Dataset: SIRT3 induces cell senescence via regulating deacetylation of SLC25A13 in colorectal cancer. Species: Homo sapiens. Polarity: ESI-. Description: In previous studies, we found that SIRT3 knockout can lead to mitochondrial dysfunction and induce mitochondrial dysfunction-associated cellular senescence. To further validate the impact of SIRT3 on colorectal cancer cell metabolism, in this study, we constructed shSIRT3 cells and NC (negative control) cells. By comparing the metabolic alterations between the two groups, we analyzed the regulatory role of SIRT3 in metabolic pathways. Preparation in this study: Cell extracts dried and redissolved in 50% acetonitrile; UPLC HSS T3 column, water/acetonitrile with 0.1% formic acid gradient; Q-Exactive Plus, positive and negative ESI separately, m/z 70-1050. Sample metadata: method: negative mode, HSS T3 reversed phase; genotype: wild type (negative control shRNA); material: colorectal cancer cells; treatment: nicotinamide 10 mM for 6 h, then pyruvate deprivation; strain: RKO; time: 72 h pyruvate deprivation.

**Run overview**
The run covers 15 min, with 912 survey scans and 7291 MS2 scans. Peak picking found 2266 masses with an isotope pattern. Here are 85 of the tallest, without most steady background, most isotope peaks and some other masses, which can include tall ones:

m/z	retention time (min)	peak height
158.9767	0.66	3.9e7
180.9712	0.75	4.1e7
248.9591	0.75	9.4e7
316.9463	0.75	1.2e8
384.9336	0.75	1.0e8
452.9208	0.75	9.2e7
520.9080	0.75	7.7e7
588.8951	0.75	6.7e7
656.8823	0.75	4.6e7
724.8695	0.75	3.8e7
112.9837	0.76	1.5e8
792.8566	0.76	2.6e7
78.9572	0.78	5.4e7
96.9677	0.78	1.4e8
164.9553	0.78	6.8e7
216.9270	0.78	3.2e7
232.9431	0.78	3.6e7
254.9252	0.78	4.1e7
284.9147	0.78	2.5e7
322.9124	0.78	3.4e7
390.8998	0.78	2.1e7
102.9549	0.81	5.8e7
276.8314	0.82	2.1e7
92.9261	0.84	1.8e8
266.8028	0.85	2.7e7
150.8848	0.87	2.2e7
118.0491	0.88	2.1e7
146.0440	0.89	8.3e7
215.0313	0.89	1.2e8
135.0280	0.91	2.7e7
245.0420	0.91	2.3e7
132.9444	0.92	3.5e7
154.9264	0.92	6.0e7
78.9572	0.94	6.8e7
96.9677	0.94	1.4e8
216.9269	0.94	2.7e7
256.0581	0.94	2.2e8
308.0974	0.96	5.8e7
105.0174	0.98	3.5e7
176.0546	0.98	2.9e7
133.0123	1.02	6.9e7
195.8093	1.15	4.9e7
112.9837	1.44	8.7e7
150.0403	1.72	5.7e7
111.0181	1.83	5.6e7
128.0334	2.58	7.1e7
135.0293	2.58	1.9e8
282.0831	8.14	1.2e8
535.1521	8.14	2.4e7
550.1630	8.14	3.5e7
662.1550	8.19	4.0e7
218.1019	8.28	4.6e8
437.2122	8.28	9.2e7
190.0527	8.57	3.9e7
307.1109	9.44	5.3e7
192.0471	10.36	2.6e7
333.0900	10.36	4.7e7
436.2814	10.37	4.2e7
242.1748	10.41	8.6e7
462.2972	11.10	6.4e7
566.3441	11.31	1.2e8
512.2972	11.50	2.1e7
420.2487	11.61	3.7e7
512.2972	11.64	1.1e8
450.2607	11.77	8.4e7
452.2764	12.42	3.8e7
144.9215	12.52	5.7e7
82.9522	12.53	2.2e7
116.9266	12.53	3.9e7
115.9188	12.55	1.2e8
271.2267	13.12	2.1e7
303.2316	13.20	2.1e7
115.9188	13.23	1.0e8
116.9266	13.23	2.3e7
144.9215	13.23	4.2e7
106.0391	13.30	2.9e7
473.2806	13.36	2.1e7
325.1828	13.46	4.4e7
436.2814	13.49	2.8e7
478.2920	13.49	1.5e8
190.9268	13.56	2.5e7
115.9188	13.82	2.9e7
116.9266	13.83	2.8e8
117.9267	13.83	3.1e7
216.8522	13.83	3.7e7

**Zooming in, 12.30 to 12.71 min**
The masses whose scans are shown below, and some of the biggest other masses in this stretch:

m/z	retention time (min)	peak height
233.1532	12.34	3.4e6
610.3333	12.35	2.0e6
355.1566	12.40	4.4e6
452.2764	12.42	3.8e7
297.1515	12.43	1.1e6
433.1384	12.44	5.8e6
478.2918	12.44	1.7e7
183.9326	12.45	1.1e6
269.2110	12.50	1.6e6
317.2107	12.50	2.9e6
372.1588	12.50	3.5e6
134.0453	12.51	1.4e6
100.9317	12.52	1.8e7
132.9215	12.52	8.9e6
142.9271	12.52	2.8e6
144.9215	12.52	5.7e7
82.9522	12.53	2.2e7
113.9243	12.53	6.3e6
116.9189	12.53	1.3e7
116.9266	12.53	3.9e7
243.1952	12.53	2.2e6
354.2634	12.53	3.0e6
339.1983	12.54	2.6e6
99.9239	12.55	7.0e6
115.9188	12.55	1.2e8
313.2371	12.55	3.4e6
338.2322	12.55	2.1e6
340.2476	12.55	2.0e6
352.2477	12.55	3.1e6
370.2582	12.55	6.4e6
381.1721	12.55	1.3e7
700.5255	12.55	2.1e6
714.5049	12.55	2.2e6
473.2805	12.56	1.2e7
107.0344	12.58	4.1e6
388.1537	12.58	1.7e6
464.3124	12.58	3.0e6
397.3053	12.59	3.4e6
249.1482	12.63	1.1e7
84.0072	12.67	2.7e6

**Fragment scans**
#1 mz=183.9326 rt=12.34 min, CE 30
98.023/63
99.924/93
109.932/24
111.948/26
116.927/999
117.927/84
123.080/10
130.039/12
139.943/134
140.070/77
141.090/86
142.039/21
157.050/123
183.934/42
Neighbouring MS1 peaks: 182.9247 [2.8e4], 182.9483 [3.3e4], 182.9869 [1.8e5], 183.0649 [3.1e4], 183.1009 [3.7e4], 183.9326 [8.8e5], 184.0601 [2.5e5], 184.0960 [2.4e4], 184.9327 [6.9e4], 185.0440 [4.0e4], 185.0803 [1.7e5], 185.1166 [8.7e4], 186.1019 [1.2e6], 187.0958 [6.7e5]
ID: Likely inorganic or metal-containing ion. (p = 0.80)

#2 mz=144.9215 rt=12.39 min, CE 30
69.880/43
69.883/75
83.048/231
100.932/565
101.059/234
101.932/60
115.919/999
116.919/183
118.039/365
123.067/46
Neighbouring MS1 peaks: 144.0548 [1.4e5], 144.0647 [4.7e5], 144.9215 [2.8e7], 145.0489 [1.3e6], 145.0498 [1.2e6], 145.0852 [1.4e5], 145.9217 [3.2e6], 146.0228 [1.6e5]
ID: Likely inorganic or metal-containing ion. (p = 0.80)

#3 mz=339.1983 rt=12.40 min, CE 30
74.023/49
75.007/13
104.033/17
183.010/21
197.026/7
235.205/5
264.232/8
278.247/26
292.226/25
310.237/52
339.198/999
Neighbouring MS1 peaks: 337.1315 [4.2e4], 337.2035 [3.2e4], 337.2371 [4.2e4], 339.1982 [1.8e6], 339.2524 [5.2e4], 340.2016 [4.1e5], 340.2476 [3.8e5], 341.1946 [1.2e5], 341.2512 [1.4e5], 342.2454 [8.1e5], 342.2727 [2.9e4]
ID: Tentative composition C19H31O3S-. A better scan would help confirm this.

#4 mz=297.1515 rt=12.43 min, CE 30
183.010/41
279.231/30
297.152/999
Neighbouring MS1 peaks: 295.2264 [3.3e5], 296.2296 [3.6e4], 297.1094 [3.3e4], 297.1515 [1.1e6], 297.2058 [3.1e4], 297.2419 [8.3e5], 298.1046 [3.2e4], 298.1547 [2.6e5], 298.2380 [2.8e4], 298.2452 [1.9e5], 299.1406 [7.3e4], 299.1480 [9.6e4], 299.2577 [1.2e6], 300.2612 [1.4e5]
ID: Likely formula C16H26O3S ([M-H]-, ion C16H25O3S-). A better scan would help confirm this. (p = 0.80).
Peaks: m/z 297.152 C16H25O3S- (precursor); m/z 183.010 C8H7O3S-
Ranked candidates for C16H26O3S [M-H]-: 4-decylbenzenesulfonic acid, CCCCCCCCCCc1ccc(S(=O)(=O)O)cc1: 16%; C10-LAS, CCCCCCC(CCC)c1ccc(S(=O)(=O)O)cc1: 4%; something else: 80%

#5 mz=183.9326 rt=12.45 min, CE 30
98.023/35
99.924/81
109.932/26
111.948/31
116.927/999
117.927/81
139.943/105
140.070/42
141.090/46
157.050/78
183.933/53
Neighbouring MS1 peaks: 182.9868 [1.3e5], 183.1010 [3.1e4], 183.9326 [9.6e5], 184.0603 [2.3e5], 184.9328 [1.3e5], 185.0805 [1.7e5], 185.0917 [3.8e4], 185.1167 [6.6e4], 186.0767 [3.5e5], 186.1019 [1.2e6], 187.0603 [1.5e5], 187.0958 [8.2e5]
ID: Likely inorganic or metal-containing ion. (p = 0.80)

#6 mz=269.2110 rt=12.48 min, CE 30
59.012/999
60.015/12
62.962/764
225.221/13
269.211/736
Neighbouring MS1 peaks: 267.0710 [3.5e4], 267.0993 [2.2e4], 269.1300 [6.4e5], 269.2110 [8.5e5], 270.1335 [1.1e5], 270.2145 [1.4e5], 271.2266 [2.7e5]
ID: Tentative composition C16H29O3-. Much of the strong signal is not assigned to this ion.

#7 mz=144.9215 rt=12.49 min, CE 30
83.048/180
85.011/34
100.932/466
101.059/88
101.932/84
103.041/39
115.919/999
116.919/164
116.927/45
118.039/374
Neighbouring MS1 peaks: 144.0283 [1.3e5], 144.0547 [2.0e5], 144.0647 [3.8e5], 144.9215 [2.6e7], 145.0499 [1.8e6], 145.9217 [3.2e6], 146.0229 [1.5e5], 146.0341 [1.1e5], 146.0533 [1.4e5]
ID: Likely inorganic or metal-containing ion. (p = 0.80)

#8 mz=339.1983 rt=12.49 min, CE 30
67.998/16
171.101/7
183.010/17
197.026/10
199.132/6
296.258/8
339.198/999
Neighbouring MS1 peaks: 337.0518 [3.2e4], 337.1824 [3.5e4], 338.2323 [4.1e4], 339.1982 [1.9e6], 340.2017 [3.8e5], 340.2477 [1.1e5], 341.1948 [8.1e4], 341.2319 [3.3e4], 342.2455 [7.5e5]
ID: Likely formula C19H32O3S ([M-H]-, ion C19H31O3S-). A better scan would help confirm this. (p = 0.92).
Peaks: m/z 339.198 C19H31O3S- (precursor); m/z 199.132 C11H19O3-; m/z 197.026 C9H9O3S-; m/z 183.010 C8H7O3S-; m/z 171.101 C9H15O3-
Ranked candidates for C19H32O3S [M-H]-: 4-tridecan-3-ylbenzenesulfonic acid, CCCCCCCCCCC(CC)c1ccc(S(=O)(=O)O)cc1: 40%; 4-tridecylbenzenesulfonic acid, CCCCCCCCCCCCCc1ccc(S(=O)(=O)O)cc1: 7%; something else: 53%

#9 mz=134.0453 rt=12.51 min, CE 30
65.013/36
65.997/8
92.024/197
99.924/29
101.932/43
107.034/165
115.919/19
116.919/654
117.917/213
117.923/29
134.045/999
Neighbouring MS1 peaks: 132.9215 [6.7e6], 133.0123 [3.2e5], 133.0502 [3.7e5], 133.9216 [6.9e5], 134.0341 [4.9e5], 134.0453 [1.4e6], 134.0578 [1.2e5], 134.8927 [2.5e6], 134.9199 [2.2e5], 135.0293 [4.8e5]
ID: Precursor loses HCN to 107.034. No confident formula. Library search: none.

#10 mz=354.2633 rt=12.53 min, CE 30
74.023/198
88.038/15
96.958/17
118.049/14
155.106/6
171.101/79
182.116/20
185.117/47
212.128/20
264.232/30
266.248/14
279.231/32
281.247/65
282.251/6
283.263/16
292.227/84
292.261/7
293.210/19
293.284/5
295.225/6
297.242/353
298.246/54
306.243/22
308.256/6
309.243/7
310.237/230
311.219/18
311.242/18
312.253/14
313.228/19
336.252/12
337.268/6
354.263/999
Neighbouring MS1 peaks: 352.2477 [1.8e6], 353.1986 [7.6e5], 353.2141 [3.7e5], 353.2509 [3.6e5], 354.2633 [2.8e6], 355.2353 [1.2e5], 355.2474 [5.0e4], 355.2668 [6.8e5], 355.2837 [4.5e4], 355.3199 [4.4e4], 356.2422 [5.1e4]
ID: Tentative composition C20H36NO4-. (p = 0.54).
Peaks: m/z 354.263 C20H36NO4- (precursor); m/z 310.237 C18H32NO3- (C2H4O lost); m/z 297.242 C18H33O3- (C2H3NO lost); m/z 293.210 C18H29O3- (C2H7NO lost); m/z 279.231 C18H31O2- (C2H5NO2 lost); m/z 264.232 C17H30NO- (C3H6O3 lost); m/z 212.128 C11H18NO3-; m/z 185.117 C10H17O3-; m/z 171.101 C9H15O3-

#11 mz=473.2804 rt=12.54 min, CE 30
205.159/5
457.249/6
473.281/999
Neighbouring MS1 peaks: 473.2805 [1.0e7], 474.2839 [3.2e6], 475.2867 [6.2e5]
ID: Likely formula C28H43O4P ([M-H]-, ion C28H42O4P-). A better scan would help confirm this. (p = 0.91).
Peaks: m/z 473.281 C28H42O4P- (precursor); m/z 457.249 C27H38O4P- (CH4 lost); m/z 205.159 C14H21O-
Ranked candidates for C28H43O4P [M-H]-: bis(3,5-ditert-butyl-4-hydroxyphenyl)phosphinic acid, CC(C)(C)c1cc(P(=O)(O)c2cc(C(C)(C)C)c(O)c(C(C)(C)C)c2)cc(C(C)(C)C)c1O: 15%; bis(2,4-ditert-butylphenyl) hydrogen phosphate, CC(C)(C)c1ccc(OP(=O)(O)Oc2ccc(C(C)(C)C)cc2C(C)(C)C)c(C(C)(C)C)c1: 14%; CC(C)(C)CC(C)(C)c1ccc(OP(=O)(O)Oc2ccc(C(C)(C)CC(C)(C)C)cc2)cc1: 5%; bis(4-octylphenyl) hydrogen phosphate, CCCCCCCCc1ccc(OP(=O)(O)Oc2ccc(CCCCCCCC)cc2)cc1: 4%; something else: 62%

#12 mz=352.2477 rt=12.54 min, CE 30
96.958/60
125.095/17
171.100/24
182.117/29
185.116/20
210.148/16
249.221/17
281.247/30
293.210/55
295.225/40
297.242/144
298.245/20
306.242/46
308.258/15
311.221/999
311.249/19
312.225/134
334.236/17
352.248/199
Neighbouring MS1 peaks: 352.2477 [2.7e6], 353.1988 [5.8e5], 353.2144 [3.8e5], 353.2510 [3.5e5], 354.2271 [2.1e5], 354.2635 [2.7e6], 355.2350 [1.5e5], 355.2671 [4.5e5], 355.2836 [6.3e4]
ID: The ion is C20H34NO4-.

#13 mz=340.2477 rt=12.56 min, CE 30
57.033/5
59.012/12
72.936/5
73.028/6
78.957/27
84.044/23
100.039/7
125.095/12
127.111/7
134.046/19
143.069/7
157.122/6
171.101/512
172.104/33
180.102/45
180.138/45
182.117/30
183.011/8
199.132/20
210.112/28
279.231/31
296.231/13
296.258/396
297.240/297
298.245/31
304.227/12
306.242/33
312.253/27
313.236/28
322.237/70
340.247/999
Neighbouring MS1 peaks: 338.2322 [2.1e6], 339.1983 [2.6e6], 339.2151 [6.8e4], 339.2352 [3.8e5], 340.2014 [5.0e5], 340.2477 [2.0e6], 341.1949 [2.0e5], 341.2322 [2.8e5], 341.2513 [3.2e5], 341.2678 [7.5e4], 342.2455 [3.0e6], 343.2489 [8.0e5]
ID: Likely formula C19H35NO4 ([M-H]-, ion C19H34NO4-). (p = 0.71).
Peaks: m/z 340.247 C19H34NO4- (precursor); m/z 322.237 C19H32NO3- (H2O lost); m/z 313.236 C18H33O4- (HCN lost); m/z 296.258 C18H34NO2- (CO2 lost); m/z 279.231 C18H31O2- (CH3NO2 lost); m/z 210.112 C11H16NO3-; m/z 182.117 C10H16NO2-; m/z 180.138 C11H18NO-; m/z 180.102 C10H14NO2-; m/z 171.101 C9H15O3-

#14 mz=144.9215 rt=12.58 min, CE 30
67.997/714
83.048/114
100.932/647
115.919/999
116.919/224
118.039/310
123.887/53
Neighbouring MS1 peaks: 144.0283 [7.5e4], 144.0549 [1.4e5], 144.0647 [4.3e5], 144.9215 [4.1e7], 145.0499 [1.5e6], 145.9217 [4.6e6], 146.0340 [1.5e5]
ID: Likely inorganic or metal-containing ion. A better scan would help confirm this. (p = 0.78)

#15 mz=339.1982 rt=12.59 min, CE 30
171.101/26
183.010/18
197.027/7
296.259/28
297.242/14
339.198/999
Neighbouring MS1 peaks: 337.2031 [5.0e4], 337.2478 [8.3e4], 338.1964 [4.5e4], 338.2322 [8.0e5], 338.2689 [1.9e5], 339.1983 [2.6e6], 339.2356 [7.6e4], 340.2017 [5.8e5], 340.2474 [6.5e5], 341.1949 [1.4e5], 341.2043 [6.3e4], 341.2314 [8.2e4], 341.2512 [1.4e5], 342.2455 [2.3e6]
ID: Tentative composition C19H31O3S-. (p = 0.73).
Peaks: m/z 339.198 C19H31O3S- (precursor); m/z 197.027 C9H9O3S-; m/z 183.010 C8H7O3S-; m/z 171.101 C9H15O3-
Ranked candidates for C19H32O3S [M-H]-: 4-tridecylbenzenesulfonic acid, CCCCCCCCCCCCCc1ccc(S(=O)(=O)O)cc1: 7%; 4-tridecan-3-ylbenzenesulfonic acid, CCCCCCCCCCC(CC)c1ccc(S(=O)(=O)O)cc1: 5%; something else: 88%

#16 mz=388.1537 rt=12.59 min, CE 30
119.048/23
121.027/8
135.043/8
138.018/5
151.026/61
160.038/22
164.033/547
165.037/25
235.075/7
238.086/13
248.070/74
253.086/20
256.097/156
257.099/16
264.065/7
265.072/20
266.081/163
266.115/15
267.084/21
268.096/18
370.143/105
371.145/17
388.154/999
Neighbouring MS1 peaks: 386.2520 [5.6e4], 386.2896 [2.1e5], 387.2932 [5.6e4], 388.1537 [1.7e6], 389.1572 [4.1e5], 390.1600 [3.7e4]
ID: Likely formula C24H23NO4 ([M-H]-, ion C24H22NO4-). (p = 0.82).
Peaks: m/z 388.154 C24H22NO4- (precursor); m/z 370.143 C24H20NO3- (H2O lost); m/z 266.081 C16H12NO3-; m/z 256.097 C15H14NO3-; m/z 248.070 C16H10NO2-; m/z 164.033 C8H6NO3-; m/z 151.026 C7H5NO3-•

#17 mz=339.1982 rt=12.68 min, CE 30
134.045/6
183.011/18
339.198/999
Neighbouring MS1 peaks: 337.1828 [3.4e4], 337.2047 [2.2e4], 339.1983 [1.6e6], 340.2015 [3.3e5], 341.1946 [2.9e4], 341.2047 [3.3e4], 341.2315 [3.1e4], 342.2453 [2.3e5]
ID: Likely formula C19H32O3S ([M-H]-, ion C19H31O3S-). A better scan would help confirm this. (p = 0.73).
Peaks: m/z 339.198 C19H31O3S- (precursor); m/z 183.011 C8H7O3S-
Ranked candidates for C19H32O3S [M-H]-: 4-tridecan-3-ylbenzenesulfonic acid, CCCCCCCCCCC(CC)c1ccc(S(=O)(=O)O)cc1: 10%; 4-tridecylbenzenesulfonic acid, CCCCCCCCCCCCCc1ccc(S(=O)(=O)O)cc1: 6%; 4-(6-methyldodecan-3-yl)benzenesulfonic acid, CCCCCCC(C)CCC(CC)c1ccc(S(=O)(=O)O)cc1: 3%; something else: 81%

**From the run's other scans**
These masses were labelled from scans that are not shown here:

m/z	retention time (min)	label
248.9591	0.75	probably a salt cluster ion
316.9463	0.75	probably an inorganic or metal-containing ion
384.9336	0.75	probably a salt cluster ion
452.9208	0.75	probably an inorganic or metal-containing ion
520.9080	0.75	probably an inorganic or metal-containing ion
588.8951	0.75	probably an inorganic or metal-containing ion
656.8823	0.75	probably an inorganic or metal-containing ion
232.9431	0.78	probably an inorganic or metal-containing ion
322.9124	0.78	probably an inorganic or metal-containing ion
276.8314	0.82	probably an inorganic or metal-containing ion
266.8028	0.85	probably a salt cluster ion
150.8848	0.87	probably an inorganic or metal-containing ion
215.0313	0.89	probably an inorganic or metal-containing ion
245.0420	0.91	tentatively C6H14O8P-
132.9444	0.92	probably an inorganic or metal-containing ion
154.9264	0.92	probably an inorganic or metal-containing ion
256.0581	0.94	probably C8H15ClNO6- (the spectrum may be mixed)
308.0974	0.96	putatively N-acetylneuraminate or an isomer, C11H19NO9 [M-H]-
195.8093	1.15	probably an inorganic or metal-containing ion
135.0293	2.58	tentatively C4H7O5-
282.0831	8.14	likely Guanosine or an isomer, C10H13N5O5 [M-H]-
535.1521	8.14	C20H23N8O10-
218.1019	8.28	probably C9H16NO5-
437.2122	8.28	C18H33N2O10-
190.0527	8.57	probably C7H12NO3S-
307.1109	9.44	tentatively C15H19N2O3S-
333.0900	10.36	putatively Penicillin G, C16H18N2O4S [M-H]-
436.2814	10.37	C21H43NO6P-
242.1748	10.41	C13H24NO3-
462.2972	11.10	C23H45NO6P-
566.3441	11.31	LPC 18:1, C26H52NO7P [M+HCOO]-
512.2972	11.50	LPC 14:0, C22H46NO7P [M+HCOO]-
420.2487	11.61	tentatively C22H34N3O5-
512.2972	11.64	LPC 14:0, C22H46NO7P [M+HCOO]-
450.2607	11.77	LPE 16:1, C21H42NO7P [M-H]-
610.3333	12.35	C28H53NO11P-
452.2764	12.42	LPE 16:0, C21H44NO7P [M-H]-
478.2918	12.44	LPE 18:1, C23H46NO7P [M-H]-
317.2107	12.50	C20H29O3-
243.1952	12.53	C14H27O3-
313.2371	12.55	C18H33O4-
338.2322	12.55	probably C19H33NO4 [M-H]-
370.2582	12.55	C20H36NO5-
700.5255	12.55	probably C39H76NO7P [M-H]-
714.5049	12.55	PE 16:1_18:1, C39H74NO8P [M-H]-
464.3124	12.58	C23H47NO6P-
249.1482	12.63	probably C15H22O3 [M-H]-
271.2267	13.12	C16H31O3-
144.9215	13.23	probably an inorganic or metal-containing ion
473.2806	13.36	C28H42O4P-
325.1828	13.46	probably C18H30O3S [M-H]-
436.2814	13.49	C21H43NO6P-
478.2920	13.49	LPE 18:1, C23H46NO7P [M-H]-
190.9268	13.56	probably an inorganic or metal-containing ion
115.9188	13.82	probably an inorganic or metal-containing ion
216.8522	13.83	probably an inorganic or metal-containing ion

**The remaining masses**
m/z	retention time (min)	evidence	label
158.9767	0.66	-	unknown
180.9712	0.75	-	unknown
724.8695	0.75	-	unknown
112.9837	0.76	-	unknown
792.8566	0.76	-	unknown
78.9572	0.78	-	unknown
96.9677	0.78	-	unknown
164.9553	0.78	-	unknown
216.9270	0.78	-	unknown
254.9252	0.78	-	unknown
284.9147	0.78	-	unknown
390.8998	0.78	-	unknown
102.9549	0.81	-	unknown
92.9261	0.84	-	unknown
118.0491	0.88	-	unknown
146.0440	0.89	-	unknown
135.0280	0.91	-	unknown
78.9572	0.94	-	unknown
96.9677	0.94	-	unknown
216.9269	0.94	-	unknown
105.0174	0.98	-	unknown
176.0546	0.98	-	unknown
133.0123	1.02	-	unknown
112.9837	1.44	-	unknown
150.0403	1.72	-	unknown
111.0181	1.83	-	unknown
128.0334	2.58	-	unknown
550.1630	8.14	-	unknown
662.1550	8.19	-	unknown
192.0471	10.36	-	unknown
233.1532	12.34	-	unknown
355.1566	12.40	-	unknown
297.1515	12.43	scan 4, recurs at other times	probably C16H26O3S [M-H]- (perhaps background, or a peak's tail)
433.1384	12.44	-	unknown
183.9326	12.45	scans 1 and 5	probably an inorganic or metal-containing ion
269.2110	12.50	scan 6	tentatively C16H29O3- (the spectrum may be mixed)
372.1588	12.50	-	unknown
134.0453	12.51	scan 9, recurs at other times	unknown (perhaps background, or a peak's tail)
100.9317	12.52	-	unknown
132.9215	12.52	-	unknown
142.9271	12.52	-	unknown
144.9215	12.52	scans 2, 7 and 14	probably an inorganic or metal-containing ion
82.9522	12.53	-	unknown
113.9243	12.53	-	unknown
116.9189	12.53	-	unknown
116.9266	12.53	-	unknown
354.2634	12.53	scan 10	tentatively C20H36NO4-
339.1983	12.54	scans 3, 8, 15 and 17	probably C19H32O3S [M-H]-
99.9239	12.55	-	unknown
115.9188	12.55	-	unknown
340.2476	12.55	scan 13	probably C19H35NO4 [M-H]-
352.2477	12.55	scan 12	probably C20H34NO4-
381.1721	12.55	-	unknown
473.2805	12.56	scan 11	probably C28H43O4P [M-H]-
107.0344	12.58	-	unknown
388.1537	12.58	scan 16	probably C24H23NO4 [M-H]-
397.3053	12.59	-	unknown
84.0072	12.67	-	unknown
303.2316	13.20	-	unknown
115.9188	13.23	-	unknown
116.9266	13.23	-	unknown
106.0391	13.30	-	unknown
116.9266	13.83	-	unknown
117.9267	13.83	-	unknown